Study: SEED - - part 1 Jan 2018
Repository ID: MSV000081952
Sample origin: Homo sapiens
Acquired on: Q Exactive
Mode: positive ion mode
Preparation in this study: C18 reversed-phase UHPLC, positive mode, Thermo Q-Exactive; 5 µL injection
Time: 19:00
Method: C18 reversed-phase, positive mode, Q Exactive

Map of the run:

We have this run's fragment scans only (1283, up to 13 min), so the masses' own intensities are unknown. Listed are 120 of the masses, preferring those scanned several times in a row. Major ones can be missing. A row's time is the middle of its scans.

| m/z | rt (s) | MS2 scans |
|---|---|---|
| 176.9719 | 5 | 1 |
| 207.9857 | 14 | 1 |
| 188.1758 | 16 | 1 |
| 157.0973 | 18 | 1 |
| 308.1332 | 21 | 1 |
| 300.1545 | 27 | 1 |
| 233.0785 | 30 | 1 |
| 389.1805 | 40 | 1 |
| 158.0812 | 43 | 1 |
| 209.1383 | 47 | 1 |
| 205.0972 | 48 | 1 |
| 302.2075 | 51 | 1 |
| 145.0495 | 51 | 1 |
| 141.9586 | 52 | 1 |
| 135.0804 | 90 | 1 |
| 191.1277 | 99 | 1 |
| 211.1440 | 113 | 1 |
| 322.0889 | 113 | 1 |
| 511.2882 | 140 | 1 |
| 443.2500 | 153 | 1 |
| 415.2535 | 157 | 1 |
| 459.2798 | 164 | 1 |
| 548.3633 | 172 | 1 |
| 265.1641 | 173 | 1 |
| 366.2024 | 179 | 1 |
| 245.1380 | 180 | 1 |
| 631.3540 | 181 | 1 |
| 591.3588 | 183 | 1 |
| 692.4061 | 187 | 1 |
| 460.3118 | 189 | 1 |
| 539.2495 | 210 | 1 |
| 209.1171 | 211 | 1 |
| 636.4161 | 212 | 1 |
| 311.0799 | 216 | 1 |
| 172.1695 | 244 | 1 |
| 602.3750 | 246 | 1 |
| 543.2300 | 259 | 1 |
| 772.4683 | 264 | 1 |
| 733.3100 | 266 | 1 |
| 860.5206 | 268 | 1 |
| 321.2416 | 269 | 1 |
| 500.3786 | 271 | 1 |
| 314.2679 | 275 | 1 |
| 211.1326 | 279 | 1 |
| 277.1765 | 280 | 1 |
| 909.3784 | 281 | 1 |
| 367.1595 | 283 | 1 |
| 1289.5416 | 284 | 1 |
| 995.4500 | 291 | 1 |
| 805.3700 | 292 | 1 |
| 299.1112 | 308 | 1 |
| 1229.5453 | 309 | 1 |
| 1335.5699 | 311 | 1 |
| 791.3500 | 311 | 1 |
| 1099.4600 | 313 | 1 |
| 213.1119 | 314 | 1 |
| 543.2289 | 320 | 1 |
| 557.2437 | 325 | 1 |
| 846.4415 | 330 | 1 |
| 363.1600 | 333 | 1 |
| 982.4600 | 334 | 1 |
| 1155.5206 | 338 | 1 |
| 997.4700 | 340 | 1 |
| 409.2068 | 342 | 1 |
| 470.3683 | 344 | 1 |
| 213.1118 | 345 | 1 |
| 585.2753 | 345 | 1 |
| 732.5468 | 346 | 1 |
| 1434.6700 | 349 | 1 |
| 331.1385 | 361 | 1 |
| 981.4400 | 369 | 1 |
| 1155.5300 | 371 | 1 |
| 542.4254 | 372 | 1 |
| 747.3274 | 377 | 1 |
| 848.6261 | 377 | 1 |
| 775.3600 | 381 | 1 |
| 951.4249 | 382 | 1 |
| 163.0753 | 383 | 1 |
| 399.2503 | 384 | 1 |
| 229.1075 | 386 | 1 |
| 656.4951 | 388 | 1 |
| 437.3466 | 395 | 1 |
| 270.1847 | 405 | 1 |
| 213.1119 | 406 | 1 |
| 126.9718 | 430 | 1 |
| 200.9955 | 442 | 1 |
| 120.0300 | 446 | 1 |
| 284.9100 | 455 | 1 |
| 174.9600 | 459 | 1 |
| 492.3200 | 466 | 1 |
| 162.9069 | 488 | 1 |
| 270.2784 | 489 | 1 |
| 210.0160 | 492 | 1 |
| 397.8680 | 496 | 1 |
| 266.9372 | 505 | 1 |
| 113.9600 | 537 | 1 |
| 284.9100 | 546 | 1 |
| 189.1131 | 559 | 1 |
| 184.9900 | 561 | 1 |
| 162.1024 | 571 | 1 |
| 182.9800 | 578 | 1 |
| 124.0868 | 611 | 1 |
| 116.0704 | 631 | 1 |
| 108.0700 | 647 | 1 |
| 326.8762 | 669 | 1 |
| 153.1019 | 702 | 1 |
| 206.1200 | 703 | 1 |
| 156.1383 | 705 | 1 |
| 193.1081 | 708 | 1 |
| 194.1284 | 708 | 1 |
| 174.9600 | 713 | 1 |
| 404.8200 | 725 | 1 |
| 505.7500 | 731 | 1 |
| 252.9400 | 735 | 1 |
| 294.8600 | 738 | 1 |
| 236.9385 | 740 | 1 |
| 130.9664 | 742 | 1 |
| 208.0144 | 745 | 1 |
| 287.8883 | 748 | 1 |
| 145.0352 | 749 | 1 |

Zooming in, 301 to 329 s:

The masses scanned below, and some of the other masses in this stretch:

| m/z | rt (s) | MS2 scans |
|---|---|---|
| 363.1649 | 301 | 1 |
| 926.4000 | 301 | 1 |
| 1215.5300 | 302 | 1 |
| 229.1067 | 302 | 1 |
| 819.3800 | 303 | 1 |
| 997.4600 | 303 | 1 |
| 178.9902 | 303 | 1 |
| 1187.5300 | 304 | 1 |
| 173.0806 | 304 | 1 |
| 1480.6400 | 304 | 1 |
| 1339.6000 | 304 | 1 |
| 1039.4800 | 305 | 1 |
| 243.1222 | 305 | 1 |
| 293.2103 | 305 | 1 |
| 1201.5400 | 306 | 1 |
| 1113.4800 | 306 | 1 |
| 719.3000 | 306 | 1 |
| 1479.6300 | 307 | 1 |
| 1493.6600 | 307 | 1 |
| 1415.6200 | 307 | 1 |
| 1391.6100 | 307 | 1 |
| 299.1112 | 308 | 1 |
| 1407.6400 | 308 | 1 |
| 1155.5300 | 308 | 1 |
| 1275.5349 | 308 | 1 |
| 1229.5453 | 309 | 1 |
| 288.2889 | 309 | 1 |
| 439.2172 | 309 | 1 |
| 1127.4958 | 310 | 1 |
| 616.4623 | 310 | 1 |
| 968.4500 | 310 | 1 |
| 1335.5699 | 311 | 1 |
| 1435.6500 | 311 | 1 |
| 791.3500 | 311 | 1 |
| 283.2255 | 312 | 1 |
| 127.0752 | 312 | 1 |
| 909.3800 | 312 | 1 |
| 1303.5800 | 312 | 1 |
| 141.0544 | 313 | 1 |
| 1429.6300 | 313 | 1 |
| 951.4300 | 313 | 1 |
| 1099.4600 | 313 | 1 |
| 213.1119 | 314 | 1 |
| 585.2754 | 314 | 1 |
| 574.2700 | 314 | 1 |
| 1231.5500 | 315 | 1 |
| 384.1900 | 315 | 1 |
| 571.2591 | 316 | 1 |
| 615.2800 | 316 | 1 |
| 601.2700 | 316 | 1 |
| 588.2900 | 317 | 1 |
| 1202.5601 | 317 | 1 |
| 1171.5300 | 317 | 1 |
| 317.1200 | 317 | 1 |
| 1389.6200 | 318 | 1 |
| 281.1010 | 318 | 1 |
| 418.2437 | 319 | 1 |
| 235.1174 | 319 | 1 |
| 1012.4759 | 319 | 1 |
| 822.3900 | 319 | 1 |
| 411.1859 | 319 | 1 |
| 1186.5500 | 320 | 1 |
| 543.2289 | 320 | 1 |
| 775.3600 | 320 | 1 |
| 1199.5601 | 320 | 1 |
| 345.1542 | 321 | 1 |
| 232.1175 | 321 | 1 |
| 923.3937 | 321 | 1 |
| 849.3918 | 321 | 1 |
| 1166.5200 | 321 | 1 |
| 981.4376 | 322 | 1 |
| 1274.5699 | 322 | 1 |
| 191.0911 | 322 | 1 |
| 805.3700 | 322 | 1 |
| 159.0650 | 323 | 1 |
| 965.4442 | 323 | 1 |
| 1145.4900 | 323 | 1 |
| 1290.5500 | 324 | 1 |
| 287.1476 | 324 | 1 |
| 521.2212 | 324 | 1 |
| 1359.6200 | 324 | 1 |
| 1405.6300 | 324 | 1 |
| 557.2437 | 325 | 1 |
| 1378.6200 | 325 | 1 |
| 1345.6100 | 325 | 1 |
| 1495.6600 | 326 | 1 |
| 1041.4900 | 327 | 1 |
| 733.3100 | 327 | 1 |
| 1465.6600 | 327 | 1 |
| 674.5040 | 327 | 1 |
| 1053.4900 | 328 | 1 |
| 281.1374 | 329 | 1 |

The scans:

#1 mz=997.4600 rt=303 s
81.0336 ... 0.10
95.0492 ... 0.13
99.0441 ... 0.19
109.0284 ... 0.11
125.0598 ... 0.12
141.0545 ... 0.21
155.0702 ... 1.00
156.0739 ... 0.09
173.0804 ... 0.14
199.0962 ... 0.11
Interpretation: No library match. Formula: undetermined. Low-mass fragments fit 155.0702 C8H11O3+, 141.0545 C7H9O3+, 125.0598 C7H9O2+, 109.0284 C6H5O2+, 99.0441 C5H7O2+, 95.0492 C6H7O+, 81.0336 C5H5O+.

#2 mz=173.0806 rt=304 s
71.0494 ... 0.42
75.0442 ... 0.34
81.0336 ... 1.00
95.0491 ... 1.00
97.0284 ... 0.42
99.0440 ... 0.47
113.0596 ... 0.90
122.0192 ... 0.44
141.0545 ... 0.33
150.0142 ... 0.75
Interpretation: Composition C8H13O4+; not identified further.
Annotated peaks: 141.0545: C7H9O3+; 113.0596: C6H9O2+; 99.0440: C5H7O2+; 97.0284: C5H5O2+; 95.0491: C6H7O+; 81.0336: C5H5O+; 75.0442: C3H7O2+; 71.0494: C4H7O+

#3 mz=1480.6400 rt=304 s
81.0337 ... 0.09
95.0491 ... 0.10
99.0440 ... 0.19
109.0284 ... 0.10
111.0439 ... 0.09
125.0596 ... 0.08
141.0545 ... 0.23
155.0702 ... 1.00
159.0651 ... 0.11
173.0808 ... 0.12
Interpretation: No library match. Formula: undetermined. Low-mass fragments fit 155.0702 C8H11O3+, 141.0545 C7H9O3+, 125.0596 C7H9O2+, 111.0439 C6H7O2+, 109.0284 C6H5O2+, 99.0440 C5H7O2+, 95.0491 C6H7O+, 81.0337 C5H5O+.

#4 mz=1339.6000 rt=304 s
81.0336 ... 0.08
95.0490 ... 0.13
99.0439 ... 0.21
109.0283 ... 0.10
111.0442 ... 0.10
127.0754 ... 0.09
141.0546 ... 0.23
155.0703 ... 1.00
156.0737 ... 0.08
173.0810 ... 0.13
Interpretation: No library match. Formula: undetermined. Low-mass fragments fit 155.0703 C8H11O3+, 141.0546 C7H9O3+, 127.0754 C7H11O2+, 111.0442 C6H7O2+, 109.0283 C6H5O2+, 99.0439 C5H7O2+, 95.0490 C6H7O+, 81.0336 C5H5O+.

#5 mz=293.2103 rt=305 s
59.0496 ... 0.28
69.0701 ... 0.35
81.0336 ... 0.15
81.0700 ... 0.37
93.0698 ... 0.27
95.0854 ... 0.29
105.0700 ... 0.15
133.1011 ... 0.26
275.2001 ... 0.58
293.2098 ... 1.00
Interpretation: Composition C18H29O3+; not identified further.
Annotated peaks: 293.2098: C18H29O3+ precursor; 275.2001: C18H27O2+; 133.1011: C10H13+; 105.0700: C8H9+; 95.0854: C7H11+; 93.0698: C7H9+; 81.0700: C6H9+; 81.0336: C5H5O+; 69.0701: C5H9+; 59.0496: C3H7O+

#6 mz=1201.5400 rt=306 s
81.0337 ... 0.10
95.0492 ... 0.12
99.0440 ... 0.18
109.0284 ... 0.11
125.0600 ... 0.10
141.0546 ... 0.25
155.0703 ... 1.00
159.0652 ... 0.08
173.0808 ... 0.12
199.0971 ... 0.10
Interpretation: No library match. Formula: undetermined. Low-mass fragments fit 155.0703 C8H11O3+, 141.0546 C7H9O3+, 125.0600 C7H9O2+, 109.0284 C6H5O2+, 99.0440 C5H7O2+, 95.0492 C6H7O+, 81.0337 C5H5O+.

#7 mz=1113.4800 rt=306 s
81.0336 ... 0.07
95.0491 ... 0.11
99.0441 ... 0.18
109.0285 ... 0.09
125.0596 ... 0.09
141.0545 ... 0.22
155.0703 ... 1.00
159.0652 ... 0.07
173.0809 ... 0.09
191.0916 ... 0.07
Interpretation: Composition C46H81O30+; not identified further. Another ion of the same compound would help confirm this.
Annotated peaks: 191.0916: C8H15O5+; 173.0809: C8H13O4+; 159.0652: C7H11O4+; 155.0703: C8H11O3+; 141.0545: C7H9O3+; 125.0596: C7H9O2+; 109.0285: C6H5O2+; 99.0441: C5H7O2+; 95.0491: C6H7O+; 81.0336: C5H5O+

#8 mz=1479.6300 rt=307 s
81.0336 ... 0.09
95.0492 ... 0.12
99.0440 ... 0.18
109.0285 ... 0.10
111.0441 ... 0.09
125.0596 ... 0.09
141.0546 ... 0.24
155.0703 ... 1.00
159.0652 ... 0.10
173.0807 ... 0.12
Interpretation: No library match. Formula: undetermined. Low-mass fragments fit 155.0703 C8H11O3+, 141.0546 C7H9O3+, 125.0596 C7H9O2+, 111.0441 C6H7O2+, 109.0285 C6H5O2+, 99.0440 C5H7O2+, 95.0492 C6H7O+, 81.0336 C5H5O+.

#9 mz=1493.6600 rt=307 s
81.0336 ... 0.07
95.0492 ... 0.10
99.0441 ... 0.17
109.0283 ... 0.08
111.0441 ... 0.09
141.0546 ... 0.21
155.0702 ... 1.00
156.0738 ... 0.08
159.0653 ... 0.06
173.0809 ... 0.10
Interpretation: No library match. Formula: undetermined. Low-mass fragments fit 159.0653 C7H11O4+, 155.0702 C8H11O3+, 141.0546 C7H9O3+, 111.0441 C6H7O2+, 109.0283 C6H5O2+, 99.0441 C5H7O2+, 95.0492 C6H7O+, 81.0336 C5H5O+.

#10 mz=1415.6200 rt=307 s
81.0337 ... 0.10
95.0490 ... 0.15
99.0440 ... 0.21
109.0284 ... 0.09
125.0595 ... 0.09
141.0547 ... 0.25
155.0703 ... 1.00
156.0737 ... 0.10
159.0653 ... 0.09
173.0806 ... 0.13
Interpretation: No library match. Formula: undetermined. Low-mass fragments fit 159.0653 C7H11O4+, 155.0703 C8H11O3+, 141.0547 C7H9O3+, 125.0595 C7H9O2+, 109.0284 C6H5O2+, 99.0440 C5H7O2+, 95.0490 C6H7O+, 81.0337 C5H5O+.

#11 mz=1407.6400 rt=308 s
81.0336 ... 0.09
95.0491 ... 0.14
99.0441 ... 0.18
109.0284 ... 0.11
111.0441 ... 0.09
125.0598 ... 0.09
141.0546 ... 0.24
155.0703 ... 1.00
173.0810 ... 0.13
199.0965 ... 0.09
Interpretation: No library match. Formula: undetermined. Low-mass fragments fit 155.0703 C8H11O3+, 141.0546 C7H9O3+, 125.0598 C7H9O2+, 111.0441 C6H7O2+, 109.0284 C6H5O2+, 99.0441 C5H7O2+, 95.0491 C6H7O+, 81.0336 C5H5O+.

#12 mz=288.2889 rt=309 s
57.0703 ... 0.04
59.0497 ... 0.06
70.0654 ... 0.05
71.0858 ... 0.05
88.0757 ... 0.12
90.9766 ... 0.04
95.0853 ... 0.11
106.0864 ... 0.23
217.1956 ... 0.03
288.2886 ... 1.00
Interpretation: Composition C17H38NO2+; not identified further.
Annotated peaks: 288.2886: C17H38NO2+ precursor; 95.0853: C7H11+; 71.0858: C5H11+; 59.0497: C3H7O+; 57.0703: C4H9+

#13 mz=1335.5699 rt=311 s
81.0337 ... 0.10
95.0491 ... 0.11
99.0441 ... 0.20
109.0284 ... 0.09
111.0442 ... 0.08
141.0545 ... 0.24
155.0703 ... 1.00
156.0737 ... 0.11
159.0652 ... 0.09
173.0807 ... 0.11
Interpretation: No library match. Formula: undetermined. Low-mass fragments fit 155.0703 C8H11O3+, 141.0545 C7H9O3+, 111.0442 C6H7O2+, 109.0284 C6H5O2+, 99.0441 C5H7O2+, 95.0491 C6H7O+, 81.0337 C5H5O+.

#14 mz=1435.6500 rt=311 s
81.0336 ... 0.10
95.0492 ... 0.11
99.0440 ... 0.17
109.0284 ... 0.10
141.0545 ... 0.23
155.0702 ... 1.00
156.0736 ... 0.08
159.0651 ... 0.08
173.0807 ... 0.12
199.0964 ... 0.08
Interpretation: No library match. Formula: undetermined. Low-mass fragments fit 155.0702 C8H11O3+, 141.0545 C7H9O3+, 109.0284 C6H5O2+, 99.0440 C5H7O2+, 95.0492 C6H7O+, 81.0336 C5H5O+.

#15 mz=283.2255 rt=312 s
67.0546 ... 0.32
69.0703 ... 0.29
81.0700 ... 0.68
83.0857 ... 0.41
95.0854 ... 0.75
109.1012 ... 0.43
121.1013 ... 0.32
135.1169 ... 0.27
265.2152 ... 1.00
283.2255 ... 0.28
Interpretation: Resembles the [M+H-H2O]+ spectrum of FA 16:1 (m/z 237.2213); the precursor differs by +CH2O2. That gives C17H31O3+. The link is tentative.
Annotated peaks: 283.2255: C17H31O3+ precursor; 265.2152: C17H29O2+; 135.1169: C10H15+; 121.1013: C9H13+; 109.1012: C8H13+; 95.0854: C7H11+; 83.0857: C6H11+; 81.0700: C6H9+; 69.0703: C5H9+; 67.0546: C5H7+

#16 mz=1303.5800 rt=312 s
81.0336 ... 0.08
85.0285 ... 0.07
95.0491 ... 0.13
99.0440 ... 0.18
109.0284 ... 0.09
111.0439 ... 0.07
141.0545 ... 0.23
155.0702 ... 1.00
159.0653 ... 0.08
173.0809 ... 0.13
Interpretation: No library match. Formula: undetermined. Low-mass fragments fit 159.0653 C7H11O4+, 155.0702 C8H11O3+, 141.0545 C7H9O3+, 111.0439 C6H7O2+, 109.0284 C6H5O2+, 99.0440 C5H7O2+, 95.0491 C6H7O+, 85.0285 C4H5O2+, 81.0336 C5H5O+.

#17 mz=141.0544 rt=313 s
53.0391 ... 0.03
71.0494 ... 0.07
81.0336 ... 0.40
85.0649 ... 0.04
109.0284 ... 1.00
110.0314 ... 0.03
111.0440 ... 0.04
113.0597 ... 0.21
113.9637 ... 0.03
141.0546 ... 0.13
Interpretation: Composition C7H9O3+; not identified further.
Annotated peaks: 141.0546: C7H9O3+ precursor; 113.0597: C6H9O2+; 111.0440: C6H7O2+; 109.0284: C6H5O2+; 81.0336: C5H5O+; 71.0494: C4H7O+

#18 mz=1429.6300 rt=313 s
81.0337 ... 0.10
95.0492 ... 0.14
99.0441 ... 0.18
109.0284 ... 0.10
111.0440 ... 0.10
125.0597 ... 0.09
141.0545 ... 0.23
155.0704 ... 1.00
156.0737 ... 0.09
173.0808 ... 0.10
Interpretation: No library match. Formula: undetermined. Low-mass fragments fit 155.0704 C8H11O3+, 141.0545 C7H9O3+, 125.0597 C7H9O2+, 111.0440 C6H7O2+, 109.0284 C6H5O2+, 99.0441 C5H7O2+, 95.0492 C6H7O+, 81.0337 C5H5O+.

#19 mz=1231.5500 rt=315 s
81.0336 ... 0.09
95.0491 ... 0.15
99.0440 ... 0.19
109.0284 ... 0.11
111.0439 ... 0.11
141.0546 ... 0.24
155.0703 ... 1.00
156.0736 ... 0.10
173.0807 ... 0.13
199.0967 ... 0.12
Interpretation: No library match. Formula: undetermined. Low-mass fragments fit 155.0703 C8H11O3+, 141.0546 C7H9O3+, 111.0439 C6H7O2+, 109.0284 C6H5O2+, 99.0440 C5H7O2+, 95.0491 C6H7O+, 81.0336 C5H5O+.

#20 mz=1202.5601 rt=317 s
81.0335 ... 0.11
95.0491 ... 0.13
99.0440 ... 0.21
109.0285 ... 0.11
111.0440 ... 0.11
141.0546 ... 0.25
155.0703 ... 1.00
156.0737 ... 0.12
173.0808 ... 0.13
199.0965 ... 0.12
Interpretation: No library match. Formula: undetermined. Low-mass fragments fit 155.0703 C8H11O3+, 141.0546 C7H9O3+, 111.0440 C6H7O2+, 109.0285 C6H5O2+, 99.0440 C5H7O2+, 95.0491 C6H7O+, 81.0335 C5H5O+.

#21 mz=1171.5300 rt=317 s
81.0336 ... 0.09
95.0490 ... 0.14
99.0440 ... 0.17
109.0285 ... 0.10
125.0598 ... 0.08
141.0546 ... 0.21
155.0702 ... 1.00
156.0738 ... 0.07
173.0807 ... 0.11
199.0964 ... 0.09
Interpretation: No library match. Formula: undetermined. Low-mass fragments fit 155.0702 C8H11O3+, 141.0546 C7H9O3+, 125.0598 C7H9O2+, 109.0285 C6H5O2+, 99.0440 C5H7O2+, 95.0490 C6H7O+, 81.0336 C5H5O+.

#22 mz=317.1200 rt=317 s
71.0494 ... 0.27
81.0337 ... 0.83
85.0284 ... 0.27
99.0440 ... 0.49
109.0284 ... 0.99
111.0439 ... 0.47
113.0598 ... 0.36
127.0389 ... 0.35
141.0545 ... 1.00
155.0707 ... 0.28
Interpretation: Tentative composition C14H21O8+.
Annotated peaks: 155.0707: C8H11O3+; 141.0545: C7H9O3+; 127.0389: C6H7O3+; 113.0598: C6H9O2+; 111.0439: C6H7O2+; 109.0284: C6H5O2+; 99.0440: C5H7O2+; 85.0284: C4H5O2+; 81.0337: C5H5O+; 71.0494: C4H7O+

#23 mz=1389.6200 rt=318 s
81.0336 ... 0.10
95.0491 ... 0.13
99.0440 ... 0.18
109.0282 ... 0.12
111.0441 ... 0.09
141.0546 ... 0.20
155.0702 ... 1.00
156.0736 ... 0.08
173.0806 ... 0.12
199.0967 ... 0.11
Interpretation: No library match. Formula: undetermined. Low-mass fragments fit 155.0702 C8H11O3+, 141.0546 C7H9O3+, 111.0441 C6H7O2+, 109.0282 C6H5O2+, 99.0440 C5H7O2+, 95.0491 C6H7O+, 81.0336 C5H5O+.

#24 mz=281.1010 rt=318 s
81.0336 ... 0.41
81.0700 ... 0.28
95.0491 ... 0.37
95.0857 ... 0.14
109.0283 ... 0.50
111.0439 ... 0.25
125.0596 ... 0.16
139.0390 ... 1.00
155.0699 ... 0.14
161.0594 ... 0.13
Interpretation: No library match. Candidate ion formulas, none certain: C14H17O6+, score 0.73. The first would be C14H16O6 as [M+H]+. Assuming C14H17O6+: fragment formulas: 161.0594 C10H9O2+, 155.0699 C8H11O3+, 139.0390 C7H7O3+, 125.0596 C7H9O2+, 111.0439 C6H7O2+, 109.0283 C6H5O2+, 95.0857 C7H11+, 95.0491 C6H7O+, 81.0700 C6H9+, 81.0336 C5H5O+.

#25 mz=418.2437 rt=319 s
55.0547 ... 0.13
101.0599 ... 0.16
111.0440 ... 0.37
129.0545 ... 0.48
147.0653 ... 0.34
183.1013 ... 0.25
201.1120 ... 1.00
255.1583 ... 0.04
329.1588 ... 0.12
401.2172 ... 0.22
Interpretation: Composition C20H36NO8+; not identified further.
Annotated peaks: 401.2172: C20H33O8+; 329.1588: C16H25O7+; 255.1583: C14H23O4+; 201.1120: C10H17O4+; 183.1013: C10H15O3+; 147.0653: C6H11O4+; 129.0545: C6H9O3+; 111.0440: C6H7O2+; 101.0599: C5H9O2+; 55.0547: C4H7+

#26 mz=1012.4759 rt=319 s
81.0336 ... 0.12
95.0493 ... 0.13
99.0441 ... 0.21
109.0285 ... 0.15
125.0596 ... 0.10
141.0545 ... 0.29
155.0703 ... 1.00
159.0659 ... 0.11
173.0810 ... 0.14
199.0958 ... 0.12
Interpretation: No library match. Formula: undetermined. Low-mass fragments fit 155.0703 C8H11O3+, 141.0545 C7H9O3+, 125.0596 C7H9O2+, 109.0285 C6H5O2+, 99.0441 C5H7O2+, 95.0493 C6H7O+, 81.0336 C5H5O+.

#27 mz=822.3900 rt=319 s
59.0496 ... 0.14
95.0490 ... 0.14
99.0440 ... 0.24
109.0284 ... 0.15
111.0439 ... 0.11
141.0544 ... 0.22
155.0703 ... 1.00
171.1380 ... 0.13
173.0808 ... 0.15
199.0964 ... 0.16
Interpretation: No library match. Formula: undetermined. Low-mass fragments fit 171.1380 C10H19O2+, 155.0703 C8H11O3+, 111.0439 C6H7O2+, 109.0284 C6H5O2+, 99.0440 C5H7O2+, 95.0490 C6H7O+, 59.0496 C3H7O+.

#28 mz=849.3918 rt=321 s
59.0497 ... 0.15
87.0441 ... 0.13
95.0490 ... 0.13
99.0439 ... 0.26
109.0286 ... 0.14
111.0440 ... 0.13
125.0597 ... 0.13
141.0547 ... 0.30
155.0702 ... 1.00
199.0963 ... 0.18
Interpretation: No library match. Formula: undetermined. Low-mass fragments fit 155.0702 C8H11O3+, 141.0547 C7H9O3+, 125.0597 C7H9O2+, 111.0440 C6H7O2+, 109.0286 C6H5O2+, 99.0439 C5H7O2+, 95.0490 C6H7O+, 87.0441 C4H7O2+, 59.0497 C3H7O+.

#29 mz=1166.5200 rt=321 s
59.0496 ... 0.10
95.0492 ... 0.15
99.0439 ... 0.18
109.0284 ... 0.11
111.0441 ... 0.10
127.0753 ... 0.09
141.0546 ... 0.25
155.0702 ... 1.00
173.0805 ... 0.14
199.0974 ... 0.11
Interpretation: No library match. Formula: undetermined. Low-mass fragments fit 155.0702 C8H11O3+, 141.0546 C7H9O3+, 127.0753 C7H11O2+, 111.0441 C6H7O2+, 109.0284 C6H5O2+, 99.0439 C5H7O2+, 95.0492 C6H7O+, 59.0496 C3H7O+.

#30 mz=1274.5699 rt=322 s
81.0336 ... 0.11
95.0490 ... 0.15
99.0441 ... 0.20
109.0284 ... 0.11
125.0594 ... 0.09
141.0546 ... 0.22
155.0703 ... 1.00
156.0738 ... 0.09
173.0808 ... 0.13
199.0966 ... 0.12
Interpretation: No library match. Formula: undetermined. Low-mass fragments fit 155.0703 C8H11O3+, 141.0546 C7H9O3+, 109.0284 C6H5O2+, 99.0441 C5H7O2+, 95.0490 C6H7O+, 81.0336 C5H5O+.

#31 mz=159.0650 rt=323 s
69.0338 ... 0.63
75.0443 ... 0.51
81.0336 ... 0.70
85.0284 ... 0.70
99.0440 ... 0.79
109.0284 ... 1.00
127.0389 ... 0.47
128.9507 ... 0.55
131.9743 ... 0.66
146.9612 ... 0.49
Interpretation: Composition C7H11O4+; not identified further.
Annotated peaks: 127.0389: C6H7O3+; 109.0284: C6H5O2+; 99.0440: C5H7O2+; 85.0284: C4H5O2+; 81.0336: C5H5O+; 75.0443: C3H7O2+; 69.0338: C4H5O+

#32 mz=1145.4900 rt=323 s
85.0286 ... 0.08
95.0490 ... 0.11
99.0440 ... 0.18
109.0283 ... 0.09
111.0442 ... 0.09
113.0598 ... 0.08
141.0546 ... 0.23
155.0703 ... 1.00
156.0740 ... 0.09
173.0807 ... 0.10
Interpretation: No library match. Formula: undetermined. Low-mass fragments fit 155.0703 C8H11O3+, 141.0546 C7H9O3+, 113.0598 C6H9O2+, 111.0442 C6H7O2+, 109.0283 C6H5O2+, 99.0440 C5H7O2+, 95.0490 C6H7O+, 85.0286 C4H5O2+.

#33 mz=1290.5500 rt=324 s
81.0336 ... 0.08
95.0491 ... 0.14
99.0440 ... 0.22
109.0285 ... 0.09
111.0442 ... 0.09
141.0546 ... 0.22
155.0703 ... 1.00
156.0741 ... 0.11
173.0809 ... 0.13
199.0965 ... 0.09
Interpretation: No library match. Formula: undetermined. Low-mass fragments fit 155.0703 C8H11O3+, 141.0546 C7H9O3+, 111.0442 C6H7O2+, 109.0285 C6H5O2+, 99.0440 C5H7O2+, 95.0491 C6H7O+, 81.0336 C5H5O+.

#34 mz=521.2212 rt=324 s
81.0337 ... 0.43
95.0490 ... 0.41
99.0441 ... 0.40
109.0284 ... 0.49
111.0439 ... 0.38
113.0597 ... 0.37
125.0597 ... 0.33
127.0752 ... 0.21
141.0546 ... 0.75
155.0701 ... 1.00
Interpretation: Composition C23H37O13+; not identified further.
Annotated peaks: 155.0701: C8H11O3+; 141.0546: C7H9O3+; 127.0752: C7H11O2+; 125.0597: C7H9O2+; 113.0597: C6H9O2+; 111.0439: C6H7O2+; 109.0284: C6H5O2+; 99.0441: C5H7O2+; 95.0490: C6H7O+; 81.0337: C5H5O+

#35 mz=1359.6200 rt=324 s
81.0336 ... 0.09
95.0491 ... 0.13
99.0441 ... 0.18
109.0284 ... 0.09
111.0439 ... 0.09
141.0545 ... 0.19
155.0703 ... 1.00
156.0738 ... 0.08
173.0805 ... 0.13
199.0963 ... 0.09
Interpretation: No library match. Formula: undetermined. Low-mass fragments fit 155.0703 C8H11O3+, 141.0545 C7H9O3+, 111.0439 C6H7O2+, 109.0284 C6H5O2+, 99.0441 C5H7O2+, 95.0491 C6H7O+, 81.0336 C5H5O+.

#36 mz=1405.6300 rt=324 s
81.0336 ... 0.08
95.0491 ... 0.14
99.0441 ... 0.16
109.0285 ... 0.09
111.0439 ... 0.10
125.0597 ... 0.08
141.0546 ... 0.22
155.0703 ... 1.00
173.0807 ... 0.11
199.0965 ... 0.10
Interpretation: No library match. Formula: undetermined. Low-mass fragments fit 155.0703 C8H11O3+, 141.0546 C7H9O3+, 125.0597 C7H9O2+, 111.0439 C6H7O2+, 109.0285 C6H5O2+, 99.0441 C5H7O2+, 95.0491 C6H7O+, 81.0336 C5H5O+.

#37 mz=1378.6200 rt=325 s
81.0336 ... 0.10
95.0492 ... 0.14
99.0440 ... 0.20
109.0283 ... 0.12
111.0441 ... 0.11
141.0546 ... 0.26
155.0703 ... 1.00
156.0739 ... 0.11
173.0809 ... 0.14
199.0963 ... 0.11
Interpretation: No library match. Formula: undetermined. Low-mass fragments fit 155.0703 C8H11O3+, 141.0546 C7H9O3+, 111.0441 C6H7O2+, 109.0283 C6H5O2+, 99.0440 C5H7O2+, 95.0492 C6H7O+, 81.0336 C5H5O+.

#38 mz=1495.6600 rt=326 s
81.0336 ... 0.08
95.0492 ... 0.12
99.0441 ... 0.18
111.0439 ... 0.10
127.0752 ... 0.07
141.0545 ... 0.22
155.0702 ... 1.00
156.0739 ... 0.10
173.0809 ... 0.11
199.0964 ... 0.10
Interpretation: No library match. Formula: undetermined. Low-mass fragments fit 155.0702 C8H11O3+, 141.0545 C7H9O3+, 127.0752 C7H11O2+, 111.0439 C6H7O2+, 99.0441 C5H7O2+, 95.0492 C6H7O+, 81.0336 C5H5O+.

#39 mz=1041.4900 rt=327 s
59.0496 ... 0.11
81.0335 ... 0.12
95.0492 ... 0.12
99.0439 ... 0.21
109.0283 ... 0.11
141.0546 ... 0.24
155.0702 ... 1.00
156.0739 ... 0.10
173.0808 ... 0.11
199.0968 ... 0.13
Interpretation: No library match. Formula: undetermined. Low-mass fragments fit 155.0702 C8H11O3+, 141.0546 C7H9O3+, 109.0283 C6H5O2+, 99.0439 C5H7O2+, 95.0492 C6H7O+, 81.0335 C5H5O+, 59.0496 C3H7O+.

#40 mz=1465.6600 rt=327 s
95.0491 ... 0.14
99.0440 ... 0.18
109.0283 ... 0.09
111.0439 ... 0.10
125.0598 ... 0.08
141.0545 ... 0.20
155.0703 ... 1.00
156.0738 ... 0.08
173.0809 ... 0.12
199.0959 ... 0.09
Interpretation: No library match. Formula: undetermined. Low-mass fragments fit 155.0703 C8H11O3+, 141.0545 C7H9O3+, 125.0598 C7H9O2+, 111.0439 C6H7O2+, 109.0283 C6H5O2+, 99.0440 C5H7O2+, 95.0491 C6H7O+.

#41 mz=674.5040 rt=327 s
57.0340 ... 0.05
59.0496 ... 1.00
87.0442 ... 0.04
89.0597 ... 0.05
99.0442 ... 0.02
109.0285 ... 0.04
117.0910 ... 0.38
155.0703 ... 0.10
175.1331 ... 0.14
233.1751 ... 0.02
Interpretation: PPG (11), CC(O)COC(C)COC(C)COC(C)COC(C)COC(C)COC(C)COC(C)COC(C)COC(C)COC(C)CO; C33H68O12, [M+NH4]+. No standard was run.
Annotated peaks: 175.1331: C9H19O3+; 155.0703: C8H11O3+; 117.0910: C6H13O2+; 89.0597: C4H9O2+ (piece *COC(C)CO); 87.0442: C4H7O2+; 59.0496: C3H7O+; 57.0340: C3H5O+
Chance of each structure for C33H68O12 [M+NH4]+: PPG (11), CC(O)COC(C)COC(C)COC(C)COC(C)COC(C)COC(C)COC(C)COC(C)COC(C)COC(C)CO 0.93; other 0.07

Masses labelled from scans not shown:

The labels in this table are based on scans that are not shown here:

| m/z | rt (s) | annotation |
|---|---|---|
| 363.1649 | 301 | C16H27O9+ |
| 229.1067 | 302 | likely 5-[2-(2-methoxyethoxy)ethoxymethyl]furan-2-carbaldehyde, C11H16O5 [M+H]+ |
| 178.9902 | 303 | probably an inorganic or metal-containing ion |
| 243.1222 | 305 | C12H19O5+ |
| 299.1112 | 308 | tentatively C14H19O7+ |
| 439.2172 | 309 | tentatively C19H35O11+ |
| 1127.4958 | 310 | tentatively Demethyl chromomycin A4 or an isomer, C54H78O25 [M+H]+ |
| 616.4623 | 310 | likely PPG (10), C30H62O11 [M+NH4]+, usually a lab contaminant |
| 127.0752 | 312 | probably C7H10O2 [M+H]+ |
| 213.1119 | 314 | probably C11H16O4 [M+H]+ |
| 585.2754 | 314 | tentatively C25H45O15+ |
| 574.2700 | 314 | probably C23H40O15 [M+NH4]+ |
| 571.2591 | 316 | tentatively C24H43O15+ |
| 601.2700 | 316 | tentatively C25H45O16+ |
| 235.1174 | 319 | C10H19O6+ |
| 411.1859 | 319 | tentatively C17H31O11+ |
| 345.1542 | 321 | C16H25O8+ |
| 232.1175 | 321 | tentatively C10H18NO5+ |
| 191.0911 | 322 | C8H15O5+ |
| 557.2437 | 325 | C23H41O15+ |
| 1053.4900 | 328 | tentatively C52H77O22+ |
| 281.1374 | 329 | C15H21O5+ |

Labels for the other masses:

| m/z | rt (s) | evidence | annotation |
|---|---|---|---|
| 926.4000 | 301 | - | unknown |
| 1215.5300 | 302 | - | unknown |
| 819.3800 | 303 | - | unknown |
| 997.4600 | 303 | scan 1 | unknown |
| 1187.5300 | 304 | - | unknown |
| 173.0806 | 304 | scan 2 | C8H13O4+ |
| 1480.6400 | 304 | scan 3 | unknown |
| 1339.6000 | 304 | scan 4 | unknown |
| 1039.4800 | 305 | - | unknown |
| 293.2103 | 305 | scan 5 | C18H29O3+ |
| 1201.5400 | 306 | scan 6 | unknown |
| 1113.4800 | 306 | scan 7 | probably C46H81O30+ |
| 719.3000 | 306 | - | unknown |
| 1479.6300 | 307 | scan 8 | unknown |
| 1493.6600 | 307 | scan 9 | unknown |
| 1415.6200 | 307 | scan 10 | unknown |
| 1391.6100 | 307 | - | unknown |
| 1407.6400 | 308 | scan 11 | unknown |
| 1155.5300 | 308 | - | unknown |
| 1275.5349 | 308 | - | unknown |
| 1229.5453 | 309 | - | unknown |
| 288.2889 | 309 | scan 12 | C17H38NO2+ |
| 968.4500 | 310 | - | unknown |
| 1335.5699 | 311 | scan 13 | unknown |
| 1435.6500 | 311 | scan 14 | unknown |
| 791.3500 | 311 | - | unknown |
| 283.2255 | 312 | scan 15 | C17H31O3+ |
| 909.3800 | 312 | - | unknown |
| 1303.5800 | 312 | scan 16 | unknown |
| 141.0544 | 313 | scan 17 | C7H9O3+ |
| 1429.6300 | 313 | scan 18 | unknown |
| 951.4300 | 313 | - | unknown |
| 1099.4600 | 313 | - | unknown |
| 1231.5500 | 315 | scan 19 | unknown |
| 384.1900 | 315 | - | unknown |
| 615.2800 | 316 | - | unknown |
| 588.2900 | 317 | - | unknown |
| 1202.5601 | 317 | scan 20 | unknown |
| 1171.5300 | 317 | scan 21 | unknown |
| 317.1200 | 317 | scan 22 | tentatively C14H21O8+ |
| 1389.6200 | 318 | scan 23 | unknown |
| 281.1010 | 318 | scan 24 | unknown |
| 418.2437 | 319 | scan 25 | C20H36NO8+ |
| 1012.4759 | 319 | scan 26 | unknown |
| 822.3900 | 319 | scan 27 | unknown |
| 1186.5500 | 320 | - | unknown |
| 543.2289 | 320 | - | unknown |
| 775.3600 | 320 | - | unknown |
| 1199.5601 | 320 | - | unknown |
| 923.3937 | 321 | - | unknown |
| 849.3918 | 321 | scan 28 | unknown |
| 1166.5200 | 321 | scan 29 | unknown |
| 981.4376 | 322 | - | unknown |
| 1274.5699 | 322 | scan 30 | unknown |
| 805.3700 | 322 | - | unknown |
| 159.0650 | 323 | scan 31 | C7H11O4+ |
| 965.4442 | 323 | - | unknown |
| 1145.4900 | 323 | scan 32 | unknown |
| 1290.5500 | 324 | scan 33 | unknown |
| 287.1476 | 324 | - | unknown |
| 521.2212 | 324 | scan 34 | C23H37O13+ |
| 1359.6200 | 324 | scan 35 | unknown |
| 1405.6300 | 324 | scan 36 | unknown |
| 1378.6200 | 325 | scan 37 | unknown |
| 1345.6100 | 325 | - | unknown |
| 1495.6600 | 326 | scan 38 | unknown |
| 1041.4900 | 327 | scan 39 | unknown |
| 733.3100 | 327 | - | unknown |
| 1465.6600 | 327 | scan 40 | unknown |
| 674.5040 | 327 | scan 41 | PPG (11), C33H68O12 [M+NH4]+, usually a lab contaminant |